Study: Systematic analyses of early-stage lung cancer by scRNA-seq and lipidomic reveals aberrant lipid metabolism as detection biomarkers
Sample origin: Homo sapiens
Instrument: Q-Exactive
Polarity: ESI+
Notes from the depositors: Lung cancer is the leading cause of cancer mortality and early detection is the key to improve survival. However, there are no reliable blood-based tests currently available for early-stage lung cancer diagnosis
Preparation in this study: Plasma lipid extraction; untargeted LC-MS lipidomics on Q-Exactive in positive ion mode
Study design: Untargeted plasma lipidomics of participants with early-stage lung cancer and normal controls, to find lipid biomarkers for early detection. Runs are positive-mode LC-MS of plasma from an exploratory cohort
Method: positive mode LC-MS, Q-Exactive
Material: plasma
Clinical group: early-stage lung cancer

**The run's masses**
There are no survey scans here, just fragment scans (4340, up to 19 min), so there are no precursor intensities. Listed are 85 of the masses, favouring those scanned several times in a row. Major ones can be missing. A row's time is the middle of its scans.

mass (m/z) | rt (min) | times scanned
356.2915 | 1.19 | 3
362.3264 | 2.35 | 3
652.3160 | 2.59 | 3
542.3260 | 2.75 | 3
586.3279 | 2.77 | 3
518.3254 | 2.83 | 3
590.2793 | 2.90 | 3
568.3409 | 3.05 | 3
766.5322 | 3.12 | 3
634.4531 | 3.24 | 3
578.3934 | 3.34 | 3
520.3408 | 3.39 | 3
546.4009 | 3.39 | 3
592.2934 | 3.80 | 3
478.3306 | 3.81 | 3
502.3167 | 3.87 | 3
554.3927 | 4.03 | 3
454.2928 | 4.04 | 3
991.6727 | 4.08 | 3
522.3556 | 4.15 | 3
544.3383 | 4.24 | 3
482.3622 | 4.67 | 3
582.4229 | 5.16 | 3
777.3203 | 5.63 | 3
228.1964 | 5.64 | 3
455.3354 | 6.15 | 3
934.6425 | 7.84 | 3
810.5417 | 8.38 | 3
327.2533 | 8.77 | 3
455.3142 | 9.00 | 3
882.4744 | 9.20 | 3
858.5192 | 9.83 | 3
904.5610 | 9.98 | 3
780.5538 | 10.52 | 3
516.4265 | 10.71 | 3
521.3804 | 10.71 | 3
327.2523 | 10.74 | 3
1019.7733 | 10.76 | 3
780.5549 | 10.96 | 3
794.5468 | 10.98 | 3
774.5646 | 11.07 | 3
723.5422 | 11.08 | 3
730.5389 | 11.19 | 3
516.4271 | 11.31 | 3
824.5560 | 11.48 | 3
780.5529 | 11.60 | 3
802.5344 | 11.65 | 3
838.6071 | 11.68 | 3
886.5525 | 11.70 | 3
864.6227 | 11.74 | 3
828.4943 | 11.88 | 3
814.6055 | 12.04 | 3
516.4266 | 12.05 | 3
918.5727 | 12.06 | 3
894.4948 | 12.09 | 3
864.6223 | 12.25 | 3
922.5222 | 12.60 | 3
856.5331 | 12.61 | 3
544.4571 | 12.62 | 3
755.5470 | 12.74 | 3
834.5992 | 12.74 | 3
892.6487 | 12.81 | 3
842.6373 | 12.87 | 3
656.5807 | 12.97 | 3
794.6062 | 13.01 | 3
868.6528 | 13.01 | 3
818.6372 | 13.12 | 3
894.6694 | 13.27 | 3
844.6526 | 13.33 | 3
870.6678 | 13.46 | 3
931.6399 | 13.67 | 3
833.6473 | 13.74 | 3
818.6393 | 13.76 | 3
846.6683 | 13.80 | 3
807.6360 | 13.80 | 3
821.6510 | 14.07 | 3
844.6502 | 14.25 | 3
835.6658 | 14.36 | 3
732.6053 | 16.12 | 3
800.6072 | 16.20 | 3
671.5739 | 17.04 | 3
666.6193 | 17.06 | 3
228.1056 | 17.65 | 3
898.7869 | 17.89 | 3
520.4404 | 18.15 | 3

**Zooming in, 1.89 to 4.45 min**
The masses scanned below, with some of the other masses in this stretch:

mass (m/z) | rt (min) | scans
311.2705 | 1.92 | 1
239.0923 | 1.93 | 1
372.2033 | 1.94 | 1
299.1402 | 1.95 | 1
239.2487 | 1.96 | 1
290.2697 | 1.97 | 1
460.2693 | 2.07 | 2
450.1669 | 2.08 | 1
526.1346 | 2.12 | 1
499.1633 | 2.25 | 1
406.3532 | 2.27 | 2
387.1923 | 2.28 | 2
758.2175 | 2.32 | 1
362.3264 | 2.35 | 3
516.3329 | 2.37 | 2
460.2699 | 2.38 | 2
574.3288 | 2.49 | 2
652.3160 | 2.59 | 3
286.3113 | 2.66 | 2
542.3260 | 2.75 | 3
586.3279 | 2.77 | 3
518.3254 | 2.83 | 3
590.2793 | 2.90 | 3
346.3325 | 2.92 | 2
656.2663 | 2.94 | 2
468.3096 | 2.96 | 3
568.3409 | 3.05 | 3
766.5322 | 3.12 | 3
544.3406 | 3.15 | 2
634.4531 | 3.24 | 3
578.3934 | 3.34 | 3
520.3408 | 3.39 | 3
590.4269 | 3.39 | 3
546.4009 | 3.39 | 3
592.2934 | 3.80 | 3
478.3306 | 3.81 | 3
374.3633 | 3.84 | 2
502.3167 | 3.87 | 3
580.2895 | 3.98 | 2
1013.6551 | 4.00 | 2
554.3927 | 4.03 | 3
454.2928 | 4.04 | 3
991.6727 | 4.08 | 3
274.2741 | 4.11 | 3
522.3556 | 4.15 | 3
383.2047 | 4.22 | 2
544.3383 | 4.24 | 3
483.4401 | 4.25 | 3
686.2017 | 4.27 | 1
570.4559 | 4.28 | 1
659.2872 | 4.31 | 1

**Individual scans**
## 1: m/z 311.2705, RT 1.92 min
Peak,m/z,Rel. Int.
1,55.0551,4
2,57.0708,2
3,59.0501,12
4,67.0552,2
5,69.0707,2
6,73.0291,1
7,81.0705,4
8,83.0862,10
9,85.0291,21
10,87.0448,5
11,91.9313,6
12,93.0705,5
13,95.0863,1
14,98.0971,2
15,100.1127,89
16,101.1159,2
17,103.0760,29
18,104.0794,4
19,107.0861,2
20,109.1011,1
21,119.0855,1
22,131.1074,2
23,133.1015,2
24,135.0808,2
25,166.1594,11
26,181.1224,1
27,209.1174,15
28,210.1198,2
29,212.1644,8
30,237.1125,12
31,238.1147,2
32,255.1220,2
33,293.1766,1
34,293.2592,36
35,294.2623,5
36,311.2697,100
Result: Tentative composition C18H35N2O2+.
Ranked candidates for C18H34N2O2 [M+H]+: 1,8-diazacycloicosane-9,20-dione, O=C1CCCCCCCCCCC(=O)NCCCCCCN1 (0.41) | other (0.59)
Annotated peaks: 311.2697 precursor | 293.2592 C18H33N2O+ (loss of H2O) | 212.1644 C12H22NO2+ (loss of C6H13N) | 166.1594 C11H20N+ | 103.0760 C5H11O2+ | 100.1127 C6H14N+ | 93.0705 C7H9+ | 87.0448 C4H7O2+ | 85.0291 C4H5O2+ | 83.0862 C6H11+ | 81.0705 C6H9+ | 59.0501 C3H7O+ | 55.0551 C4H7+

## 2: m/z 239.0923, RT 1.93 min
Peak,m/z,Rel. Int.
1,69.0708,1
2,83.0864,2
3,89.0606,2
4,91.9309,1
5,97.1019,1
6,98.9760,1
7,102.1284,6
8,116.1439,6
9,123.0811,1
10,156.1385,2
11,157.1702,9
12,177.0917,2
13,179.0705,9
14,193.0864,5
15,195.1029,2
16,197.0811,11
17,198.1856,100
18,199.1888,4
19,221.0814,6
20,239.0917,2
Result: C12H15O5+; most likely C12H14O5 as [M+H]+. No structure assigned. Some main peaks are unassigned, so the spectrum may be mixed.

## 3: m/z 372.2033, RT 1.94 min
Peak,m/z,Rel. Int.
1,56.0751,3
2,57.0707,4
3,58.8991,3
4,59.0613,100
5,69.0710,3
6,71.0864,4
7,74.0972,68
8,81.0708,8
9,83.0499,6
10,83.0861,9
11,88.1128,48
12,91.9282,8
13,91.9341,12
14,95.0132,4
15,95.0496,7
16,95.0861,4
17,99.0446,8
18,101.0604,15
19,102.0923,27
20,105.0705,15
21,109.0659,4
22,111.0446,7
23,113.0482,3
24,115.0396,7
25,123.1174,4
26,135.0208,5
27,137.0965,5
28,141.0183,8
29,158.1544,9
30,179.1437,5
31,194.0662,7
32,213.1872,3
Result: Tentative composition C18H30NO7+. This scan alone may not settle the call.
Annotated peaks: 194.0662 C6H12NO6+ | 179.1437 C12H19O+ | 158.1544 C9H20NO+ | 141.0183 C6H5O4+ | 137.0965 C9H13O+ | 115.0396 C5H7O3+ | 111.0446 C6H7O2+ | 105.0705 C8H9+ | 101.0604 C5H9O2+ | 99.0446 C5H7O2+ | 95.0496 C6H7O+ | 83.0861 C6H11+ | 83.0499 C5H7O+ | 81.0708 C6H9+ | 57.0707 C4H9+

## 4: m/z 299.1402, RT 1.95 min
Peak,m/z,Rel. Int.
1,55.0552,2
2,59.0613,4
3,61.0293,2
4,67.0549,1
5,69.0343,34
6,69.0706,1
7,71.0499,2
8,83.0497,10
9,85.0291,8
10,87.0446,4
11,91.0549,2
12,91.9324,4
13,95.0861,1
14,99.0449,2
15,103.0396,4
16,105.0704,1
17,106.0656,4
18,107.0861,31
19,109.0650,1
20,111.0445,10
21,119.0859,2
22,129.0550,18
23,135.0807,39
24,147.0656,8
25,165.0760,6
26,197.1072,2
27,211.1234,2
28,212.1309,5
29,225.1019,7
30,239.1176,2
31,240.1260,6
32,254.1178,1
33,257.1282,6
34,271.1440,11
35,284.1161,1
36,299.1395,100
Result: Tentative composition C17H19N2O3+. This scan alone may not settle the call.
Annotated peaks: 299.1395 precursor | 271.1440 C16H19N2O2+ (loss of CO) | 257.1282 C15H17N2O2+ (loss of C2H2O) | 240.1260 C15H16N2O+• | 239.1176 C15H15N2O+ (loss of C2H4O2) | 225.1019 C14H13N2O+ (loss of C3H6O2) | 212.1309 C14H16N2+• | 211.1234 C14H15N2+ (loss of C3H4O3) | 197.1072 C13H13N2+ | 135.0807 C9H11O+ | 129.0550 C6H9O3+ | 119.0859 C9H11+ | 111.0445 C6H7O2+ | 107.0861 C8H11+ | 106.0656 C7H8N+ | 103.0396 C4H7O3+ | 99.0449 C5H7O2+ | 91.0549 C7H7+ | 87.0446 C4H7O2+ | 85.0291 C4H5O2+ | 83.0497 C5H7O+ | 71.0499 C4H7O+ | 69.0343 C4H5O+ | 61.0293 C2H5O2+ | 59.0613 C2H7N2+

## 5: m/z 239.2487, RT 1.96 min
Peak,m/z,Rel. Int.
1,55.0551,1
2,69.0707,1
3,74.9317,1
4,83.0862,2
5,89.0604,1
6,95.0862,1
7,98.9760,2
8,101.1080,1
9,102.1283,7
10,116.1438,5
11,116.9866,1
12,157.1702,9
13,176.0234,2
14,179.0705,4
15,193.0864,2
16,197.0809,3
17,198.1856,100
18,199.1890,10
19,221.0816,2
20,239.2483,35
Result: Small ions: 157.1702 C9H21N2+, 102.1283 C6H16N+.

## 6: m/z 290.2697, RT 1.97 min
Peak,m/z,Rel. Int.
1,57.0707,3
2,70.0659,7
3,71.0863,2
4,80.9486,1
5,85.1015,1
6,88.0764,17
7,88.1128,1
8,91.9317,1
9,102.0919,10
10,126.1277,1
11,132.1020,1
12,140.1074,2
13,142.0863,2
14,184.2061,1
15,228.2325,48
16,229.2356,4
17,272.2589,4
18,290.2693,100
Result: Likely 2-[decyl-[2-(2-hydroxyethoxy)ethyl]amino]ethanol, CCCCCCCCCCN(CCO)CCOCCO or a close isomer (C16H35NO3, [M+H]+).
Annotated peaks: 290.2693 precursor | 272.2589 C16H34NO2+ (loss of H2O) | 228.2325 C14H30NO+ (loss of C2H6O2) | 140.1074 C8H14NO+ | 102.0919 C5H12NO+ | 88.0764 C4H10NO+ | 70.0659 C4H8N+ | 57.0707 C4H9+

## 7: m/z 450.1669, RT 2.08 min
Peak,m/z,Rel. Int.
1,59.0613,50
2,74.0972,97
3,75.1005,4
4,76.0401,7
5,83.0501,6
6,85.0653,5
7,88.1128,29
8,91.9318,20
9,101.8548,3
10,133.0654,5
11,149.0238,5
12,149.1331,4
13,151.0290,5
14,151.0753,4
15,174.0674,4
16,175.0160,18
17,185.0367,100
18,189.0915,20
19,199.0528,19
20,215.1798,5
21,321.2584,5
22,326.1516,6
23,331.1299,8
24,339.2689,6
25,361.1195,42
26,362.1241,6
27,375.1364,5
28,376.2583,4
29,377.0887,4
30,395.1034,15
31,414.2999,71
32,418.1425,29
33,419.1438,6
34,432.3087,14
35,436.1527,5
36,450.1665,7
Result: Losses from the precursor: CH4O to 418.1425. Small ions: 88.1128 C5H14N+, 83.0501 C5H7O+, 76.0401 C2H6NO2+, 74.0972 C4H12N+, 59.0613 C2H7N2+.

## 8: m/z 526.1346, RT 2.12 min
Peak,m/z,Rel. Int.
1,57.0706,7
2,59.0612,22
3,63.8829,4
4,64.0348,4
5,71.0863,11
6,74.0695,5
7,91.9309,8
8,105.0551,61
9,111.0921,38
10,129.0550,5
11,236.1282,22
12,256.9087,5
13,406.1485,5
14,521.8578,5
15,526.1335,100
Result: Small ions: 111.0921 C6H11N2+, 105.0551 C4H9O3+, 71.0863 C5H11+, 59.0612 C2H7N2+, 57.0706 C4H9+.

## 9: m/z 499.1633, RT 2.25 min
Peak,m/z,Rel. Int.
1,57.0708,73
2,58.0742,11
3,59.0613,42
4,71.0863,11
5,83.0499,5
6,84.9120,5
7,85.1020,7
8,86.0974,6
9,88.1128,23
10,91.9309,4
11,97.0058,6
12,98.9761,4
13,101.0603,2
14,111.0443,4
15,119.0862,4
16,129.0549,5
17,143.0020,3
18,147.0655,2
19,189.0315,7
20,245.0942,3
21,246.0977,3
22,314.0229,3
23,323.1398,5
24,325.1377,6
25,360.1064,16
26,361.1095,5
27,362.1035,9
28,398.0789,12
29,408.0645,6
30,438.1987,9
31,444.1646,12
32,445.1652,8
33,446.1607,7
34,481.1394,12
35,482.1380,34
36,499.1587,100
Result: Likely metal adduct ion.

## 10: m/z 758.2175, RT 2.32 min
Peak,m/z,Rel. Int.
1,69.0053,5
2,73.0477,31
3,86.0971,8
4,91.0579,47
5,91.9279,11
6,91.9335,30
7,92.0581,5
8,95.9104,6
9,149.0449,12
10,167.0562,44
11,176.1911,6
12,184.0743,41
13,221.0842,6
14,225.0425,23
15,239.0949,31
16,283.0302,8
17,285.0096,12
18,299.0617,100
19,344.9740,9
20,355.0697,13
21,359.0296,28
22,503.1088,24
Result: Likely siloxane background ion.

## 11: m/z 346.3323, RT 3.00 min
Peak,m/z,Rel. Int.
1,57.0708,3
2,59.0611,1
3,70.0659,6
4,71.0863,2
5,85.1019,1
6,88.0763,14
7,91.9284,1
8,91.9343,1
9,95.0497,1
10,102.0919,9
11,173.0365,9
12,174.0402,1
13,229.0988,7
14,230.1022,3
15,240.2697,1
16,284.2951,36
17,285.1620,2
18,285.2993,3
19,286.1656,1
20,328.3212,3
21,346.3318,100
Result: Likely 2-[2-(2-hydroxyethoxy)ethyl-tetradecylamino]ethanol, CCCCCCCCCCCCCCN(CCO)CCOCCO or a close isomer (C20H43NO3, [M+H]+). Class: Organonitrogen compounds.
Annotated peaks: 346.3318 precursor | 328.3212 C20H42NO2+ (loss of H2O) | 284.2951 C18H38NO+ (loss of C2H6O2) | 102.0919 C5H12NO+ | 88.0763 C4H10NO+ | 71.0863 C5H11+ | 70.0659 C4H8N+ | 57.0708 C4H9+

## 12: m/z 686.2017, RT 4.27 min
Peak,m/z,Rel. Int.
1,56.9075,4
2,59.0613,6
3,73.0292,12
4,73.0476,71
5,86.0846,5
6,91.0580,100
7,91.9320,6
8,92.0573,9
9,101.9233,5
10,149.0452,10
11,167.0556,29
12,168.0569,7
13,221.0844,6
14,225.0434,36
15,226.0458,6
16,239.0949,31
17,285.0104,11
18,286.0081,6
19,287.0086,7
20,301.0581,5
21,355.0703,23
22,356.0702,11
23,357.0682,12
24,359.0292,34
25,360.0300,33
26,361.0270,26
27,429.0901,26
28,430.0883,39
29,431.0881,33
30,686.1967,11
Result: Likely siloxane background ion.

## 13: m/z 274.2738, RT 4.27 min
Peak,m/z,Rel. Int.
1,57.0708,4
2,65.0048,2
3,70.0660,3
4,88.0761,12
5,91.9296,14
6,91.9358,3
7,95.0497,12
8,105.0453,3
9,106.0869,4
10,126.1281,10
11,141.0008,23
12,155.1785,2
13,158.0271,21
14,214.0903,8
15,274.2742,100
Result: Composition C16H36NO2+; not identified further.

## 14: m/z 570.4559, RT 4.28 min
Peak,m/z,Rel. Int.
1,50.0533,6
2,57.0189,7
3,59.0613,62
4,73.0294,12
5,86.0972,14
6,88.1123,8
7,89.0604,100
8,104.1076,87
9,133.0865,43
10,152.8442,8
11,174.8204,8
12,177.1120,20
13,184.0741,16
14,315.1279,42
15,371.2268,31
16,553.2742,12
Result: Tentative composition C29H64NO9+.
Annotated peaks: 371.2268 C16H35O9+ | 177.1120 C8H17O4+ | 133.0865 C6H13O3+ | 89.0604 C4H9O2+ | 73.0294 C3H5O2+

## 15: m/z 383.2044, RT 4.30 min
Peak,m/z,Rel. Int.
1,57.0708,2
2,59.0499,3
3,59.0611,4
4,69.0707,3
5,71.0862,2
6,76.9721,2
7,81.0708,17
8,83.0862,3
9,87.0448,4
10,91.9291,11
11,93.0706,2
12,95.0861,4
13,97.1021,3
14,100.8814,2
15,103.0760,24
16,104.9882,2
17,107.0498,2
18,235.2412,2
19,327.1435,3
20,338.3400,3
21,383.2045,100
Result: Tentatively Tributyl citrate, CCCCOC(=O)CC(O)(CC(=O)OCCCC)C(=O)OCCCC (C18H32O7, [M+Na]+). This ion alone may not settle the call.
Annotated peaks: 383.2045 precursor | 327.1435 C14H24NaO7+ (loss of C4H8) | 107.0498 C7H7O+ | 103.0760 C5H11O2+ | 97.1021 C7H13+ | 95.0861 C7H11+ | 93.0706 C7H9+ | 87.0448 C4H7O2+ | 83.0862 C6H11+ | 81.0708 C6H9+ | 71.0862 C5H11+ | 69.0707 C5H9+ | 59.0499 C3H7O+ | 57.0708 C4H9+

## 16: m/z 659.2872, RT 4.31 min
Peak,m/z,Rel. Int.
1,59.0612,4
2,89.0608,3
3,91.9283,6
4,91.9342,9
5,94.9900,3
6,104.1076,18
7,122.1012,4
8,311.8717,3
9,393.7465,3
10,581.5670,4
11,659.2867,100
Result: Tentative composition C33H50NaO8P2+. This ion alone may not settle the call.

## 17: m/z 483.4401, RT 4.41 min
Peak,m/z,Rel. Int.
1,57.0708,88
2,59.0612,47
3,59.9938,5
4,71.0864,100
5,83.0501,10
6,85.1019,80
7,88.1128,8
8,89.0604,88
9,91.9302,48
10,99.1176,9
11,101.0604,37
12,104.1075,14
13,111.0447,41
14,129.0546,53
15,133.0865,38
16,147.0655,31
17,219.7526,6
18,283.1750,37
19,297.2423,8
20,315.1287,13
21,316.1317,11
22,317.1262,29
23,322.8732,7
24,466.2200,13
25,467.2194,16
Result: Tentative composition C30H59O4+. Class: Fatty Acyls.
Ranked candidates for C30H58O4 [M+H]+: didodecyl hexanedioate, CCCCCCCCCCCCOC(=O)CCCCC(=O)OCCCCCCCCCCCC (0.05) | bis(10-methylundecyl) hexanedioate, CC(C)CCCCCCCCCOC(=O)CCCCC(=O)OCCCCCCCCCC(C)C (0.05) | other (0.90)
Annotated peaks: 297.2423 C18H33O3+ | 147.0655 C6H11O4+ | 129.0546 C6H9O3+ | 111.0447 C6H7O2+ | 101.0604 C5H9O2+ | 99.1176 C7H15+ | 85.1019 C6H13+ | 83.0501 C5H7O+ | 71.0864 C5H11+ | 57.0708 C4H9+

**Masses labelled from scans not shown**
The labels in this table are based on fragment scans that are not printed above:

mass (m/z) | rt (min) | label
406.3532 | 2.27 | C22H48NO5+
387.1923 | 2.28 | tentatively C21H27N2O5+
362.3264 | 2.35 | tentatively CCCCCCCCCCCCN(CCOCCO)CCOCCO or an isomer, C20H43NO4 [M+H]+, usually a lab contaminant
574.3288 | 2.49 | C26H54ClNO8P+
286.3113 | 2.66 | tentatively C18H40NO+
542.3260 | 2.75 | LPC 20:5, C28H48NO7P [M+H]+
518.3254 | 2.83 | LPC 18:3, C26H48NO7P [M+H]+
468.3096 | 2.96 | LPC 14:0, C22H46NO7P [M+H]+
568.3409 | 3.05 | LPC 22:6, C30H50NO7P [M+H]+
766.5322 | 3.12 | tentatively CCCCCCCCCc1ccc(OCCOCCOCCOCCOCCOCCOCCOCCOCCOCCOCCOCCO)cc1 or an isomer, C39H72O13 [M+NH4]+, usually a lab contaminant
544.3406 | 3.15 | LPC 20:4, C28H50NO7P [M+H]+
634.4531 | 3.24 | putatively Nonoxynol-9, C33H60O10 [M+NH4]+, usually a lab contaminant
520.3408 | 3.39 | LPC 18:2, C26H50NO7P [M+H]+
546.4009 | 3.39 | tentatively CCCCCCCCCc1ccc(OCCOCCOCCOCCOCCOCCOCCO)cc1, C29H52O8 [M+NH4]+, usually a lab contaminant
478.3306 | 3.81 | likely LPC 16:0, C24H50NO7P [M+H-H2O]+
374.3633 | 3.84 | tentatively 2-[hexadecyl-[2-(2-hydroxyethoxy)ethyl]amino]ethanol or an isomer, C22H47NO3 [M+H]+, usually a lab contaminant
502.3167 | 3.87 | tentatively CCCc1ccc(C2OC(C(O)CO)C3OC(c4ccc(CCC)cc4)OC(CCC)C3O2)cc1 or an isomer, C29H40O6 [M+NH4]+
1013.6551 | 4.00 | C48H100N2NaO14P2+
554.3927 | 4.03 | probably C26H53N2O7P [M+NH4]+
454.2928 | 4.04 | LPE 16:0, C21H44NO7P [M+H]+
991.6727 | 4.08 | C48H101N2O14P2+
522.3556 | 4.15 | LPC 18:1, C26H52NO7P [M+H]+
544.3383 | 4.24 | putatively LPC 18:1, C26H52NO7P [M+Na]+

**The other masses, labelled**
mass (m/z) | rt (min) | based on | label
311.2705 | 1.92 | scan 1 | tentatively C18H35N2O2+
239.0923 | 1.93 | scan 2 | probably C12H14O5 [M+H]+ (the spectrum may be mixed)
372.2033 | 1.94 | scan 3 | tentatively C18H30NO7+
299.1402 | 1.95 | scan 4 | tentatively C17H19N2O3+
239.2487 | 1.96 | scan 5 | no label
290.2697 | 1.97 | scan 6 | likely 2-[decyl-[2-(2-hydroxyethoxy)ethyl]amino]ethanol or an isomer, C16H35NO3 [M+H]+, usually a lab contaminant
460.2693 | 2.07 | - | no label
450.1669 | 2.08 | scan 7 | no label
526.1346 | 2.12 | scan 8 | no label
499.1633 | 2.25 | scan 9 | probably a metal adduct ion
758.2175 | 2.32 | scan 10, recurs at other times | probably a siloxane background ion (perhaps background, or a peak's tail)
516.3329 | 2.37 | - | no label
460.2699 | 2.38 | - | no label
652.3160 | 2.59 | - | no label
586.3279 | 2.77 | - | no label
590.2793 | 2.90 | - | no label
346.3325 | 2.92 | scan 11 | likely 2-[2-(2-hydroxyethoxy)ethyl-tetradecylamino]ethanol or an isomer, C20H43NO3 [M+H]+, usually a lab contaminant
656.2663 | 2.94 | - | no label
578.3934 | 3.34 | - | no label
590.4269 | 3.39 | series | probably a PEG-type polymer or detergent, in a series with steps of C2H4O
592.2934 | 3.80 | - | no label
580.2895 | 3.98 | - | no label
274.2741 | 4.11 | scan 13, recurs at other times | probably C16H36NO2+ (perhaps background, or a peak's tail)
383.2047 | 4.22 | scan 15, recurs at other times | tentatively Tributyl citrate, C18H32O7 [M+Na]+, usually a lab contaminant (perhaps background, or a peak's tail)
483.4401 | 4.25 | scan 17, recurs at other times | tentatively C30H59O4+ (perhaps background, or a peak's tail)
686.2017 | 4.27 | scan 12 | probably a siloxane background ion
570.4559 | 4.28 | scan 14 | tentatively C29H64NO9+
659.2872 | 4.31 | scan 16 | tentatively C33H50NaO8P2+